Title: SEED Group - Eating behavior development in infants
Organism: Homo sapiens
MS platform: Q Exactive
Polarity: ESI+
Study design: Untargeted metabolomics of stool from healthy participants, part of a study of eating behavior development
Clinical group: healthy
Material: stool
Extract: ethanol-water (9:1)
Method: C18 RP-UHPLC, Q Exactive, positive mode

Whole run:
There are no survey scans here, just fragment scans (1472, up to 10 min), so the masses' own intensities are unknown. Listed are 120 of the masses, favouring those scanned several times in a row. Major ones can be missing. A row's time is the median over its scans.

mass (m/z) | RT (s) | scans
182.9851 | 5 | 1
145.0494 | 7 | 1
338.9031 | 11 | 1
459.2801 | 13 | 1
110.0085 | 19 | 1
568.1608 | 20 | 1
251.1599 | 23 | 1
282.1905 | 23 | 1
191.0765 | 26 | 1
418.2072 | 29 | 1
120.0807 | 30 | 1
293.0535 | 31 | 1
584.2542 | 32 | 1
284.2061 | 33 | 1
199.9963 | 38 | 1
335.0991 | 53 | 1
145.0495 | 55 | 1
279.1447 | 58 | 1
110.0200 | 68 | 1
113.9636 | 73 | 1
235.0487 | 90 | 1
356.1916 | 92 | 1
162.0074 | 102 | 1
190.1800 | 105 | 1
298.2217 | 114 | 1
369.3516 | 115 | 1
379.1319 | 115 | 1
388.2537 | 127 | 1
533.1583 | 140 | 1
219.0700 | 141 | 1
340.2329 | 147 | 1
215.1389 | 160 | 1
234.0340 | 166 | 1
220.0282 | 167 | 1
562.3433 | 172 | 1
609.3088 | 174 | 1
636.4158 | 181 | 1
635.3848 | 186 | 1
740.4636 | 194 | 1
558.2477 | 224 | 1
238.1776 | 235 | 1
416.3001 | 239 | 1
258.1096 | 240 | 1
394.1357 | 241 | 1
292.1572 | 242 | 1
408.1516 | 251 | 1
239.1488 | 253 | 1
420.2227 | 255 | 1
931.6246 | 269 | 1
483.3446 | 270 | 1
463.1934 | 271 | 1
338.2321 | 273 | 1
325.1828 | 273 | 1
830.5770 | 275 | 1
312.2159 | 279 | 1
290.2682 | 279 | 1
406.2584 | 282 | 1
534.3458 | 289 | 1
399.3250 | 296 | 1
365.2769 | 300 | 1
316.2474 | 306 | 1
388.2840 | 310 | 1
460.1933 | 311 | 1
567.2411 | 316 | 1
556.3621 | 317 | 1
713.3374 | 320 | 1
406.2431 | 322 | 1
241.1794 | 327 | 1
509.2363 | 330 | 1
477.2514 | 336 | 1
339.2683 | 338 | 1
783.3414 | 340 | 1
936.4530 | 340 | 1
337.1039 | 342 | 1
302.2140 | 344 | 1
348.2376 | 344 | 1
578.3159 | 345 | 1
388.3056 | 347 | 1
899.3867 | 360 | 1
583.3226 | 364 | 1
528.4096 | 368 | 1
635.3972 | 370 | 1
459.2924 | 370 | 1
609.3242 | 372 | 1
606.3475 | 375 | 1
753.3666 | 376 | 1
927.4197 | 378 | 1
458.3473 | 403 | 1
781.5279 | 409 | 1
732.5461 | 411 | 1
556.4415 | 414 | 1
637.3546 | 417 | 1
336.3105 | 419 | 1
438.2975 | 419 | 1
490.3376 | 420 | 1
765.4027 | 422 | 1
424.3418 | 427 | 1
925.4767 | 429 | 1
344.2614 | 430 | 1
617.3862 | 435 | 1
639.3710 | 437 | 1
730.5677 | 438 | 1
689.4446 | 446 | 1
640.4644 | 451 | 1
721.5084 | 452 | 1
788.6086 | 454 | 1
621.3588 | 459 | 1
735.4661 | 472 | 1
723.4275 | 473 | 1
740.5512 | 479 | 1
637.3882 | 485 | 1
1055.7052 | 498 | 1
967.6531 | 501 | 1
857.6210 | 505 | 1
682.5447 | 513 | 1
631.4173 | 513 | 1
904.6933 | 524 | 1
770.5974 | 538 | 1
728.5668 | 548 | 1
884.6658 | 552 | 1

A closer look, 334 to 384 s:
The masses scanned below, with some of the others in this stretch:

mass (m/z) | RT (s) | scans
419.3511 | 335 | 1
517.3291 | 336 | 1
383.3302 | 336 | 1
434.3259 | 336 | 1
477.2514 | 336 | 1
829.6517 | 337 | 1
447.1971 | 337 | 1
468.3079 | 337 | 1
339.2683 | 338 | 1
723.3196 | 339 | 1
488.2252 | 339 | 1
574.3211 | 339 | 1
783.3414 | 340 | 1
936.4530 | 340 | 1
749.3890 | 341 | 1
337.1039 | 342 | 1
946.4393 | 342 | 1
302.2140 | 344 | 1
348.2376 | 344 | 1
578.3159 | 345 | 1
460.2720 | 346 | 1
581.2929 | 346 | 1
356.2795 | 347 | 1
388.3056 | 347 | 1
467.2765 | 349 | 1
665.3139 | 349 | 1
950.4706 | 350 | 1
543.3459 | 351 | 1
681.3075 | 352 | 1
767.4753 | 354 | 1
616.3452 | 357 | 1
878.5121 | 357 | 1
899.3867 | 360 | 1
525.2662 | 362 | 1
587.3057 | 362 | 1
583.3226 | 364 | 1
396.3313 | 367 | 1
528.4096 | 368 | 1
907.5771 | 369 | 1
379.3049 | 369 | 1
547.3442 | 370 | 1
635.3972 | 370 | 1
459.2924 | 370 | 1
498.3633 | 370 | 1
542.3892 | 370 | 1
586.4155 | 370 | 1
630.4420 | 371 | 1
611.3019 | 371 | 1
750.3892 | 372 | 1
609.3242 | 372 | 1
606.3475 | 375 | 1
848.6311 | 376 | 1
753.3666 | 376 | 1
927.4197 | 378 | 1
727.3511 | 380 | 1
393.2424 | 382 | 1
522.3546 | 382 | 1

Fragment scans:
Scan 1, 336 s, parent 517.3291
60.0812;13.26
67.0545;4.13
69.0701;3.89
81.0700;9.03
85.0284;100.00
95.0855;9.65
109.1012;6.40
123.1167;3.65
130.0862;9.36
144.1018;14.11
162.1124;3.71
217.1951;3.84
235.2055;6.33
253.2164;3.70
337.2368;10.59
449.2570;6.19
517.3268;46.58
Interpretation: Ranked ion formulas (unconfirmed): C26H49N2O6S+, score 0.37. Small ions: 144.1018 C7H14NO2+, 130.0862 C6H12NO2+, 109.1012 C8H13+, 95.0855 C7H11+, 85.0284 C4H5O2+, 81.0700 C6H9+, 60.0812 C3H10N+. Commonly read as 85.0284 (the acylcarnitine marker), though other structures fit.

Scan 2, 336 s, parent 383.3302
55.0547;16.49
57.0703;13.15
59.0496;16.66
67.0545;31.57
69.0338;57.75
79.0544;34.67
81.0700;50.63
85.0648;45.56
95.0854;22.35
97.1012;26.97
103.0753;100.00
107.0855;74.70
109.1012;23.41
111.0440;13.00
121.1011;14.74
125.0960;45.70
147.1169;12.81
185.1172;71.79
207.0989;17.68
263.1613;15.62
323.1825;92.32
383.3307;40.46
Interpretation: Composition C27H43O+; not identified further. Confidence 0.90.
Annotated peaks:
  383.3307 = C27H43O+ (precursor)
  147.1169 = C11H15+
  125.0960 = C8H13O+
  121.1011 = C9H13+
  109.1012 = C8H13+
  107.0855 = C8H11+
  97.1012 = C7H13+
  95.0854 = C7H11+
  85.0648 = C5H9O+
  81.0700 = C6H9+
  79.0544 = C6H7+
  69.0338 = C4H5O+
  67.0545 = C5H7+
  59.0496 = C3H7O+
  57.0703 = C4H9+
  55.0547 = C4H7+

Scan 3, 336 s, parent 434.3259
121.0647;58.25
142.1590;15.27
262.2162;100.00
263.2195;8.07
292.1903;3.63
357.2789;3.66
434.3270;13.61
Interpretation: Composition C26H44NO4+; not identified further. Confidence 0.92.
Annotated peaks:
  434.3270 = C26H44NO4+ (precursor)
  262.2162 = C17H28NO+
  142.1590 = C9H20N+
  121.0647 = C8H9O+

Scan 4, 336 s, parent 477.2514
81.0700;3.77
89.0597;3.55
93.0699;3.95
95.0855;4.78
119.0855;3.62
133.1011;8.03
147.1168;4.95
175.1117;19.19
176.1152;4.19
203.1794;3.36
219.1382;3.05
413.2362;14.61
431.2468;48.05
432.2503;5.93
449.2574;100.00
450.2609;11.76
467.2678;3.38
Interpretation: Ranked ion formulas (unconfirmed): C25H38N2O5P+, score 0.12. Losses from the precursor: CO to 449.2574, CH2O2 to 431.2468, CH2O2 + H2O to 413.2362.

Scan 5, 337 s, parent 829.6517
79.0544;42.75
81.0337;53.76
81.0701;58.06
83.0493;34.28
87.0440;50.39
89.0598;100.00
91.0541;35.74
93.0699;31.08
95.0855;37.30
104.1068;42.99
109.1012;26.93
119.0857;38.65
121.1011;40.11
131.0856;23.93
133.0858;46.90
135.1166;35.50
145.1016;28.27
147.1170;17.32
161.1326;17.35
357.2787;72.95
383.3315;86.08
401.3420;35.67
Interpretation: Small ions: 161.1326 C12H17+, 147.1170 C11H15+, 145.1016 C11H13+, 135.1166 C10H15+, 131.0856 C10H11+, 121.1011 C9H13+, 119.0857 C9H11+, 109.1012 C8H13+, 104.1068 C5H14NO+, 95.0855 C7H11+, 93.0699 C7H9+, 91.0541 C7H7+, 89.0598 C4H9O2+, 87.0440 C4H7O2+, 83.0493 C5H7O+, 81.0701 C6H9+, 81.0337 C5H5O+, 79.0544 C6H7+. Commonly read as 104.1068 (choline), 91.0541 (benzyl or tropylium), 89.0598 (polyethylene glycol unit), though other structures fit.

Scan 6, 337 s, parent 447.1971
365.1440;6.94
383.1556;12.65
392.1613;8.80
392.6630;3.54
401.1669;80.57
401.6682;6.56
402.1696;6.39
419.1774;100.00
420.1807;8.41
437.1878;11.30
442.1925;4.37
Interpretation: Ranked ion formulas (unconfirmed): C19H31N2O10+, score 0.25.

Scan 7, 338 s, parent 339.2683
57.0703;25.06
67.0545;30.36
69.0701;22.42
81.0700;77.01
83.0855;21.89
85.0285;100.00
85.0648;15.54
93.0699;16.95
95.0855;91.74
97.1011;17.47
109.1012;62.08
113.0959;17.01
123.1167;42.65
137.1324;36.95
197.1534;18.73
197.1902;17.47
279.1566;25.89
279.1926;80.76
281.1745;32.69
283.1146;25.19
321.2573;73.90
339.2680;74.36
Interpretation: Ion formula probably C24H35O+. This scan alone may not settle the call. Confidence 0.82.
Annotated peaks:
  339.2680 = C24H35O+ (precursor)
  321.2573 = C24H33+ (H2O lost)
  197.1902 = C13H25O+
  137.1324 = C10H17+
  123.1167 = C9H15+
  113.0959 = C7H13O+
  109.1012 = C8H13+
  97.1011 = C7H13+
  95.0855 = C7H11+
  93.0699 = C7H9+
  85.0648 = C5H9O+
  83.0855 = C6H11+
  81.0700 = C6H9+
  69.0701 = C5H9+
  67.0545 = C5H7+
  57.0703 = C4H9+

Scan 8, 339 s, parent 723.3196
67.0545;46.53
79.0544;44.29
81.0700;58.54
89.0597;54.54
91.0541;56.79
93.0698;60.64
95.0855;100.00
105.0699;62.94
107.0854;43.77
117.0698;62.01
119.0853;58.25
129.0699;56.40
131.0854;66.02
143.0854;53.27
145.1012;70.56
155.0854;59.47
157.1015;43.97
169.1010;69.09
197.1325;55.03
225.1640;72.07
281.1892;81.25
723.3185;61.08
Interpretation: Ion C34H52NaO15+, likely [M+Na]+ of C34H52O15; structure open. This ion alone may not settle the call. Confidence 0.81.
Annotated peaks:
  723.3185 = C34H52NaO15+ (precursor)
  281.1892 = C20H25O+
  225.1640 = C17H21+
  197.1325 = C15H17+
  169.1010 = C13H13+
  157.1015 = C12H13+
  155.0854 = C12H11+
  145.1012 = C11H13+
  143.0854 = C11H11+
  131.0854 = C10H11+
  129.0699 = C10H9+
  119.0853 = C9H11+
  117.0698 = C9H9+
  107.0854 = C8H11+
  105.0699 = C8H9+
  95.0855 = C7H11+
  93.0698 = C7H9+
  91.0541 = C7H7+
  89.0597 = C4H9O2+
  81.0700 = C6H9+
  79.0544 = C6H7+
  67.0545 = C5H7+

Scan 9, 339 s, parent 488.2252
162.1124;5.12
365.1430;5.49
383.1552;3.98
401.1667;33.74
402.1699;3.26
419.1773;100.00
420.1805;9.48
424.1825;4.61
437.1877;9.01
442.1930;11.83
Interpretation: Ranked ion formulas (unconfirmed): C19H39NO11P+, score 0.19. Small ions: 162.1124 C7H16NO3+.

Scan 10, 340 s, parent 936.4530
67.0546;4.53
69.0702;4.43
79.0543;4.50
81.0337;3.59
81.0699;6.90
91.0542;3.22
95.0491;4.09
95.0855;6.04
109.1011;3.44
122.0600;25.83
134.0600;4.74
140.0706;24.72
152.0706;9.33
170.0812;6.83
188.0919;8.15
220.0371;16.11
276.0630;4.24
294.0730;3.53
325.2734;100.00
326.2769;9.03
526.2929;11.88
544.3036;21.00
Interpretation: Small ions: 170.0812 C8H12NO3+, 152.0706 C8H10NO2+, 140.0706 C7H10NO2+, 122.0600 C7H8NO+, 95.0855 C7H11+, 81.0699 C6H9+.

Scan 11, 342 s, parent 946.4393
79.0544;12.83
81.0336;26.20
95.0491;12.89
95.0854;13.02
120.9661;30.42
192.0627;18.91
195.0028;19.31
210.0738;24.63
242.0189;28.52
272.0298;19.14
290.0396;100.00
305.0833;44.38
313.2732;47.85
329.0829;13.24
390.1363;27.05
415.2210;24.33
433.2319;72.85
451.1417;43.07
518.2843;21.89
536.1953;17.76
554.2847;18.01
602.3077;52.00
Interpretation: Small ions: 95.0854 C7H11+, 95.0491 C6H7O+, 81.0336 C5H5O+, 79.0544 C6H7+.

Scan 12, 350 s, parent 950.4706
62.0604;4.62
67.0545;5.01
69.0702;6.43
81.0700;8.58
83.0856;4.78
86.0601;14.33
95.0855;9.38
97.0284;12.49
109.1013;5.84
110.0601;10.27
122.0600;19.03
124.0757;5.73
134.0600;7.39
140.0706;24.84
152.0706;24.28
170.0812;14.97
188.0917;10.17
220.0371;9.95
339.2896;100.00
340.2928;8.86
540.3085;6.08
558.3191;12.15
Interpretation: Small ions: 170.0812 C8H12NO3+, 152.0706 C8H10NO2+, 140.0706 C7H10NO2+, 124.0757 C7H10NO+, 122.0600 C7H8NO+, 110.0601 C6H8NO+, 109.1013 C8H13+, 97.0284 C5H5O2+, 95.0855 C7H11+, 86.0601 C4H8NO+, 81.0700 C6H9+, 69.0702 C5H9+, 67.0545 C5H7+.

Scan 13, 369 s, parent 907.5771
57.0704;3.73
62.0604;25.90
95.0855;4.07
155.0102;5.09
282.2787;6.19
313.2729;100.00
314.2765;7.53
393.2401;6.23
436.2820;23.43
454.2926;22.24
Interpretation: Composition C42H89N2O14P2+; not identified further. Confidence 0.99. Class: Glycerophospholipids.
Annotated peaks:
  454.2926 = C21H45NO7P+
  436.2820 = C21H43NO6P+
  393.2401 = C19H38O6P+
  313.2729 = C19H37O3+
  282.2787 = C18H36NO+
  155.0102 = C3H8O5P+
  95.0855 = C7H11+
  62.0604 = C2H8NO+

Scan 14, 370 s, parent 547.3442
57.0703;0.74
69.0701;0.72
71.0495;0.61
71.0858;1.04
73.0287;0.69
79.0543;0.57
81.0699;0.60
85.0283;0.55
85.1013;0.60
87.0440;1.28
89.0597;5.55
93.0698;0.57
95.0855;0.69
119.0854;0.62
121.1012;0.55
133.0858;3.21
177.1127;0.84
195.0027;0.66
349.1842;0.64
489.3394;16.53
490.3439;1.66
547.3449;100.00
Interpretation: Ion formula probably C26H52NaO10+. This ion alone may not settle the call. Confidence 0.61.
Annotated peaks:
  547.3449 = C26H52NaO10+ (precursor)
  489.3394 = C24H50NaO8+ (C2H2O2 lost)
  177.1127 = C8H17O4+
  95.0855 = C7H11+
  89.0597 = C4H9O2+
  87.0440 = C4H7O2+
  73.0287 = C3H5O2+
  71.0858 = C5H11+
  69.0701 = C5H9+
  57.0703 = C4H9+

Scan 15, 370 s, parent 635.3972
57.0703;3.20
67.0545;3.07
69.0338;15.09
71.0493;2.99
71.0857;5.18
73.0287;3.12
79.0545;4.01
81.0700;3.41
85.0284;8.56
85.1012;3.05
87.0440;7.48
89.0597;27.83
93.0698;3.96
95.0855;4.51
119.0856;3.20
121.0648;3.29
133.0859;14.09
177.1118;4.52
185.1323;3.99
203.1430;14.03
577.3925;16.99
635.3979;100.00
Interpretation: Tentatively CCCCCCCCCCOCCOCCOCCOCCOCCOCCOCCOCCOCCOCC(=O)O or a related isomer (C30H60O12, [M+Na]+). This ion alone may not settle the call. Confidence 0.64.
Annotated peaks:
  635.3979 = C30H60NaO12+ (precursor)
  203.1430 = C14H19O+
  185.1323 = C14H17+
  177.1118 = C8H17O4+
  121.0648 = C8H9O+
  119.0856 = C9H11+
  95.0855 = C7H11+
  93.0698 = C7H9+
  89.0597 = C4H9O2+
  87.0440 = C4H7O2+
  85.1012 = C6H13+
  85.0284 = C4H5O2+
  81.0700 = C6H9+
  79.0545 = C6H7+
  73.0287 = C3H5O2+
  71.0857 = C5H11+
  71.0493 = C4H7O+
  69.0338 = C4H5O+
  67.0545 = C5H7+
  57.0703 = C4H9+

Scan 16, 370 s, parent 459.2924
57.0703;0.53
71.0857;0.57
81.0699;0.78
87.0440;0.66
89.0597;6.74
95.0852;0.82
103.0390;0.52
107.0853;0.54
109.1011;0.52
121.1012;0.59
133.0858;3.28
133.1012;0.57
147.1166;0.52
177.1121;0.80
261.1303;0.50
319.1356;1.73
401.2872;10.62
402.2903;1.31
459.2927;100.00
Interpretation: Tentatively CCCCCCCCCCOCCOCCOCCOCCOCCOCC(=O)O or a related isomer (C22H44O8, [M+Na]+). Confidence 0.64.
Annotated peaks:
  459.2927 = C22H44NaO8+ (precursor)
  401.2872 = C20H42NaO6+ (C2H2O2 lost)
  319.1356 = C12H24NaO8+
  261.1303 = C10H22NaO6+
  177.1121 = C8H17O4+
  147.1166 = C11H15+
  121.1012 = C9H13+
  109.1011 = C8H13+
  107.0853 = C8H11+
  103.0390 = C4H7O3+
  95.0852 = C7H11+
  89.0597 = C4H9O2+
  87.0440 = C4H7O2+
  81.0699 = C6H9+
  71.0857 = C5H11+
  57.0703 = C4H9+

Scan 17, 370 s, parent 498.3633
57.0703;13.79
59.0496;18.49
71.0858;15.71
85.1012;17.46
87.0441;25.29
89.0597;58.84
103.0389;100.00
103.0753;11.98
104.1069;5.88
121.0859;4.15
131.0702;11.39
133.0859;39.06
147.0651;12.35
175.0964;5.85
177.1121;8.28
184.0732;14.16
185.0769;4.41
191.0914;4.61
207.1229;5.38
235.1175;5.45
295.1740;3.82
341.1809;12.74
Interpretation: Tentatively CCCCCCCCCCOCCOCCOCCOCCOCCOCCOCC(=O)O or a related isomer (C24H48O9, [M+NH4]+). Confidence 0.69.
Annotated peaks:
  341.1809 = C14H29O9+
  235.1175 = C10H19O6+
  207.1229 = C9H19O5+
  191.0914 = C8H15O5+
  177.1121 = C8H17O4+
  175.0964 = C8H15O4+
  147.0651 = C6H11O4+
  131.0702 = C6H11O3+
  121.0859 = C5H13O3+
  103.0753 = C5H11O2+
  103.0389 = C4H7O3+
  89.0597 = C4H9O2+
  87.0441 = C4H7O2+
  85.1012 = C6H13+
  71.0858 = C5H11+
  59.0496 = C3H7O+
  57.0703 = C4H9+

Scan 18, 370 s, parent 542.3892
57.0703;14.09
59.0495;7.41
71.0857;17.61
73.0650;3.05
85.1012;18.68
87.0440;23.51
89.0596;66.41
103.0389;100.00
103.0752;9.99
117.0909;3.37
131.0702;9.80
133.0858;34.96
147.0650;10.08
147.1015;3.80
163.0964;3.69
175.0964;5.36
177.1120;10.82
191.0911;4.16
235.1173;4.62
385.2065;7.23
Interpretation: Likely CCCCCCCCCCOCCOCCOCCOCCOCCOCCOCCOCC(=O)O or a close isomer (C26H52O10, [M+NH4]+). Confidence 0.74. Class: Carboxylic acids and derivatives.
Annotated peaks:
  385.2065 = C16H33O10+
  235.1173 = C10H19O6+
  191.0911 = C8H15O5+
  177.1120 = C8H17O4+
  175.0964 = C8H15O4+
  147.0650 = C6H11O4+
  131.0702 = C6H11O3+
  103.0752 = C5H11O2+
  103.0389 = C4H7O3+
  89.0596 = C4H9O2+
  87.0440 = C4H7O2+
  85.1012 = C6H13+
  71.0857 = C5H11+
  59.0495 = C3H7O+
  57.0703 = C4H9+

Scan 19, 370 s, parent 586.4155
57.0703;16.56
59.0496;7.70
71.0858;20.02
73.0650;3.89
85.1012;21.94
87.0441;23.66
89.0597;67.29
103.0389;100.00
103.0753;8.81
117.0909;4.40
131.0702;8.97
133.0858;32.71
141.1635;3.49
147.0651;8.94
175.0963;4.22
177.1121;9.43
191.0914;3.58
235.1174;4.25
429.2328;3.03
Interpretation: Tentatively CCCCCCCCCCOCCOCCOCCOCCOCCOCCOCCOCCOCC(=O)O or a related isomer (C28H56O11, [M+NH4]+). Confidence 0.70.
Annotated peaks:
  235.1174 = C10H19O6+
  177.1121 = C8H17O4+
  175.0963 = C8H15O4+
  147.0651 = C6H11O4+
  131.0702 = C6H11O3+
  117.0909 = C6H13O2+
  103.0753 = C5H11O2+
  103.0389 = C4H7O3+
  89.0597 = C4H9O2+
  87.0441 = C4H7O2+
  85.1012 = C6H13+
  71.0858 = C5H11+
  59.0496 = C3H7O+
  57.0703 = C4H9+

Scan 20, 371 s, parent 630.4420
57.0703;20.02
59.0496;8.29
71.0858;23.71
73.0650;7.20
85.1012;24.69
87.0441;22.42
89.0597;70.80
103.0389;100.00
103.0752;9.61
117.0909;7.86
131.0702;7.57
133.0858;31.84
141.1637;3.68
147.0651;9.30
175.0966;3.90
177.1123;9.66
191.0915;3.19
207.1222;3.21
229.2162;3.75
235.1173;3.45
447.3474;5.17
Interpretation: Appears at about the same time as scan 15, and the two masses fit one molecule, C30H60O12, as [M+Na]+ there and [M+NH4]+ here. Tentatively CCCCCCCCCCOCCOCCOCCOCCOCCOCCOCCOCCOCCOCC(=O)O or a related isomer (C30H60O12, [M+NH4]+). Confidence 0.70.
Annotated peaks:
  177.1123 = C8H17O4+
  147.0651 = C6H11O4+
  131.0702 = C6H11O3+
  117.0909 = C6H13O2+
  103.0752 = C5H11O2+
  103.0389 = C4H7O3+
  89.0597 = C4H9O2+
  87.0441 = C4H7O2+
  85.1012 = C6H13+
  73.0650 = C4H9O+
  71.0858 = C5H11+
  59.0496 = C3H7O+
  57.0703 = C4H9+

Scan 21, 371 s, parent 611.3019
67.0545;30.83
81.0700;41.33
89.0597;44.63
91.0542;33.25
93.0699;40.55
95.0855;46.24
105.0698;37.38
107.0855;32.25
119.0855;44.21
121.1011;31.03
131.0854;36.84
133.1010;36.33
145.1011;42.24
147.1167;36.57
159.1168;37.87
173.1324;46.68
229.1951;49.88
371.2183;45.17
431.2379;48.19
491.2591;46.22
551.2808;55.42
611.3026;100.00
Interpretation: Ranked ion formulas (unconfirmed): C26H47N2O14+, score 0.30. Losses from the precursor: C2H4O2 to 551.2808, C6H12O6 to 431.2379. Small ions: 173.1324 C13H17+, 159.1168 C12H15+, 147.1167 C11H15+, 145.1011 C11H13+, 131.0854 C10H11+, 121.1011 C9H13+, 119.0855 C9H11+, 107.0855 C8H11+, 105.0698 C8H9+, 95.0855 C7H11+, 93.0699 C7H9+, 91.0542 C7H7+, 89.0597 C4H9O2+, 81.0700 C6H9+, 67.0545 C5H7+. Commonly read as 91.0542 (benzyl or tropylium), 89.0597 (polyethylene glycol unit), though other structures fit.

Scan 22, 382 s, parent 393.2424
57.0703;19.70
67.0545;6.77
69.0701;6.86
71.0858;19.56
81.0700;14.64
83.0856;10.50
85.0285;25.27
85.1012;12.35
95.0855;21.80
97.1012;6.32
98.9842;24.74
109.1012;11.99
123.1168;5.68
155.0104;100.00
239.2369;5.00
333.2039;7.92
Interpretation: Small ions: 123.1168 C9H15+, 109.1012 C8H13+, 97.1012 C7H13+, 95.0855 C7H11+, 85.1012 C6H13+, 85.0285 C4H5O2+, 83.0856 C6H11+, 81.0700 C6H9+, 71.0858 C5H11+, 69.0701 C5H9+, 67.0545 C5H7+, 57.0703 C4H9+.

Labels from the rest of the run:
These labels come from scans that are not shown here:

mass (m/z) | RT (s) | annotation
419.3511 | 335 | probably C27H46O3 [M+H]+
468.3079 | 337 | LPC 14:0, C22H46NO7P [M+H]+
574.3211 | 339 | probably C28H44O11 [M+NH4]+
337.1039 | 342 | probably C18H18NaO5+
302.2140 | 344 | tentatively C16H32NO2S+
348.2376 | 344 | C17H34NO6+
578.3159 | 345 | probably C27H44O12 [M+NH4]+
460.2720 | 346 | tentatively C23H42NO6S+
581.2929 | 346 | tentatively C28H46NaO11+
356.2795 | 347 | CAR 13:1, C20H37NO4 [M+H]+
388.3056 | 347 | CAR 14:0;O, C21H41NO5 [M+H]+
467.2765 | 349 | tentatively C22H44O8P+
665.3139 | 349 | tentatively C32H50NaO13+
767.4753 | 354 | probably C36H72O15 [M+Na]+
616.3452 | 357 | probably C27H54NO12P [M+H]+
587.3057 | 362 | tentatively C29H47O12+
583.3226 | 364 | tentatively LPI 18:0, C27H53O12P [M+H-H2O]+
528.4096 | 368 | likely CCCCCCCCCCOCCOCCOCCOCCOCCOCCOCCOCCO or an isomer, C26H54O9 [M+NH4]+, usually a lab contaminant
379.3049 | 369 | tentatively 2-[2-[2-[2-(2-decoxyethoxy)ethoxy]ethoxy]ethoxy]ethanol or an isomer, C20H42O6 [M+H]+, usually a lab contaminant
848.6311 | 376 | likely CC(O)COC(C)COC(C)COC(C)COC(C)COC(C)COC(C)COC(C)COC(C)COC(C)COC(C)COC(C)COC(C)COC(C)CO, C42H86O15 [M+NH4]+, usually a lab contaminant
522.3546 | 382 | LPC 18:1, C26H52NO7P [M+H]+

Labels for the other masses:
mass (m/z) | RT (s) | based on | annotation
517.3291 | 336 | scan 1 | not assigned
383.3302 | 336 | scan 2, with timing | probably [M+H-2H2O]+ of the molecule that gives 419.3511 (C27H46O3)
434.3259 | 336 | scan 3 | C26H44NO4+
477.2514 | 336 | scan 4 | not assigned
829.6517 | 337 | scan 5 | not assigned
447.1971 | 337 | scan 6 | not assigned
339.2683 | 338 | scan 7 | tentatively C24H35O+
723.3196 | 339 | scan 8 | probably C34H52O15 [M+Na]+
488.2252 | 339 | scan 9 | not assigned
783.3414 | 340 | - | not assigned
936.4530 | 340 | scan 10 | not assigned
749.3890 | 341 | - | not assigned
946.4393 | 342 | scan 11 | not assigned
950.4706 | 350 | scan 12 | not assigned
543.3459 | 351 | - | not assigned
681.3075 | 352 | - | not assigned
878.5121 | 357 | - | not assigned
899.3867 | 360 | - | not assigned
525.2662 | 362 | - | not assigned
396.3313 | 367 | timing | probably [M+NH4]+ of the molecule that gives 379.3049 (C20H42O6), usually a lab contaminant
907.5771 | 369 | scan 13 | C42H89N2O14P2+
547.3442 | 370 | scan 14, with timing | probably [M+Na]+ of the molecule that gives 542.3892 (likely CCCCCCCCCCOCCOCCOCCOCCOCCOCCOCCOCC(=O)O or an isomer), usually a lab contaminant
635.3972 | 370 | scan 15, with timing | probably [M+Na]+ of the molecule that gives 630.4420 (C30H60O12), usually a lab contaminant
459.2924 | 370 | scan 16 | tentatively CCCCCCCCCCOCCOCCOCCOCCOCCOCC(=O)O or an isomer, C22H44O8 [M+Na]+, usually a lab contaminant
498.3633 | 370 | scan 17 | tentatively CCCCCCCCCCOCCOCCOCCOCCOCCOCCOCC(=O)O or an isomer, C24H48O9 [M+NH4]+, usually a lab contaminant
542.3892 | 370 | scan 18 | likely CCCCCCCCCCOCCOCCOCCOCCOCCOCCOCCOCC(=O)O or an isomer, C26H52O10 [M+NH4]+, usually a lab contaminant
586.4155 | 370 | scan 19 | tentatively CCCCCCCCCCOCCOCCOCCOCCOCCOCCOCCOCCOCC(=O)O or an isomer, C28H56O11 [M+NH4]+, usually a lab contaminant
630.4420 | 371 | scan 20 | tentatively CCCCCCCCCCOCCOCCOCCOCCOCCOCCOCCOCCOCCOCC(=O)O or an isomer, C30H60O12 [M+NH4]+, usually a lab contaminant
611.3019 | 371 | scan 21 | not assigned
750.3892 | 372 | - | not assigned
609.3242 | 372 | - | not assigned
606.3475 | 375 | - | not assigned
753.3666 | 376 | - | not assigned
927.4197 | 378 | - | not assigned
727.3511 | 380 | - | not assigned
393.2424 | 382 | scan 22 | not assigned

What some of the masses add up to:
- At 335 s, 2 masses probably come from one molecule, C27H46O3: 419.3511 [M+H]+ and 383.3302 [M+H-2H2O]+.
- At 369 s, 2 masses probably come from one molecule, tentatively 2-[2-[2-[2-(2-decoxyethoxy)ethoxy]ethoxy]ethoxy]ethanol or an isomer (C20H42O6), usually a lab contaminant: 379.3049 [M+H]+ and 396.3313 [M+NH4]+.
- At 370 s, 2 masses probably come from one molecule, likely CCCCCCCCCCOCCOCCOCCOCCOCCOCCOCCOCC(=O)O or an isomer (C26H52O10), usually a lab contaminant: 542.3892 [M+NH4]+ and 547.3442 [M+Na]+.
- At 371 s, 2 masses probably come from one molecule, tentatively CCCCCCCCCCOCCOCCOCCOCCOCCOCCOCCOCCOCCOCC(=O)O or an isomer (C30H60O12), usually a lab contaminant: 630.4420 [M+NH4]+ and 635.3972 [M+Na]+.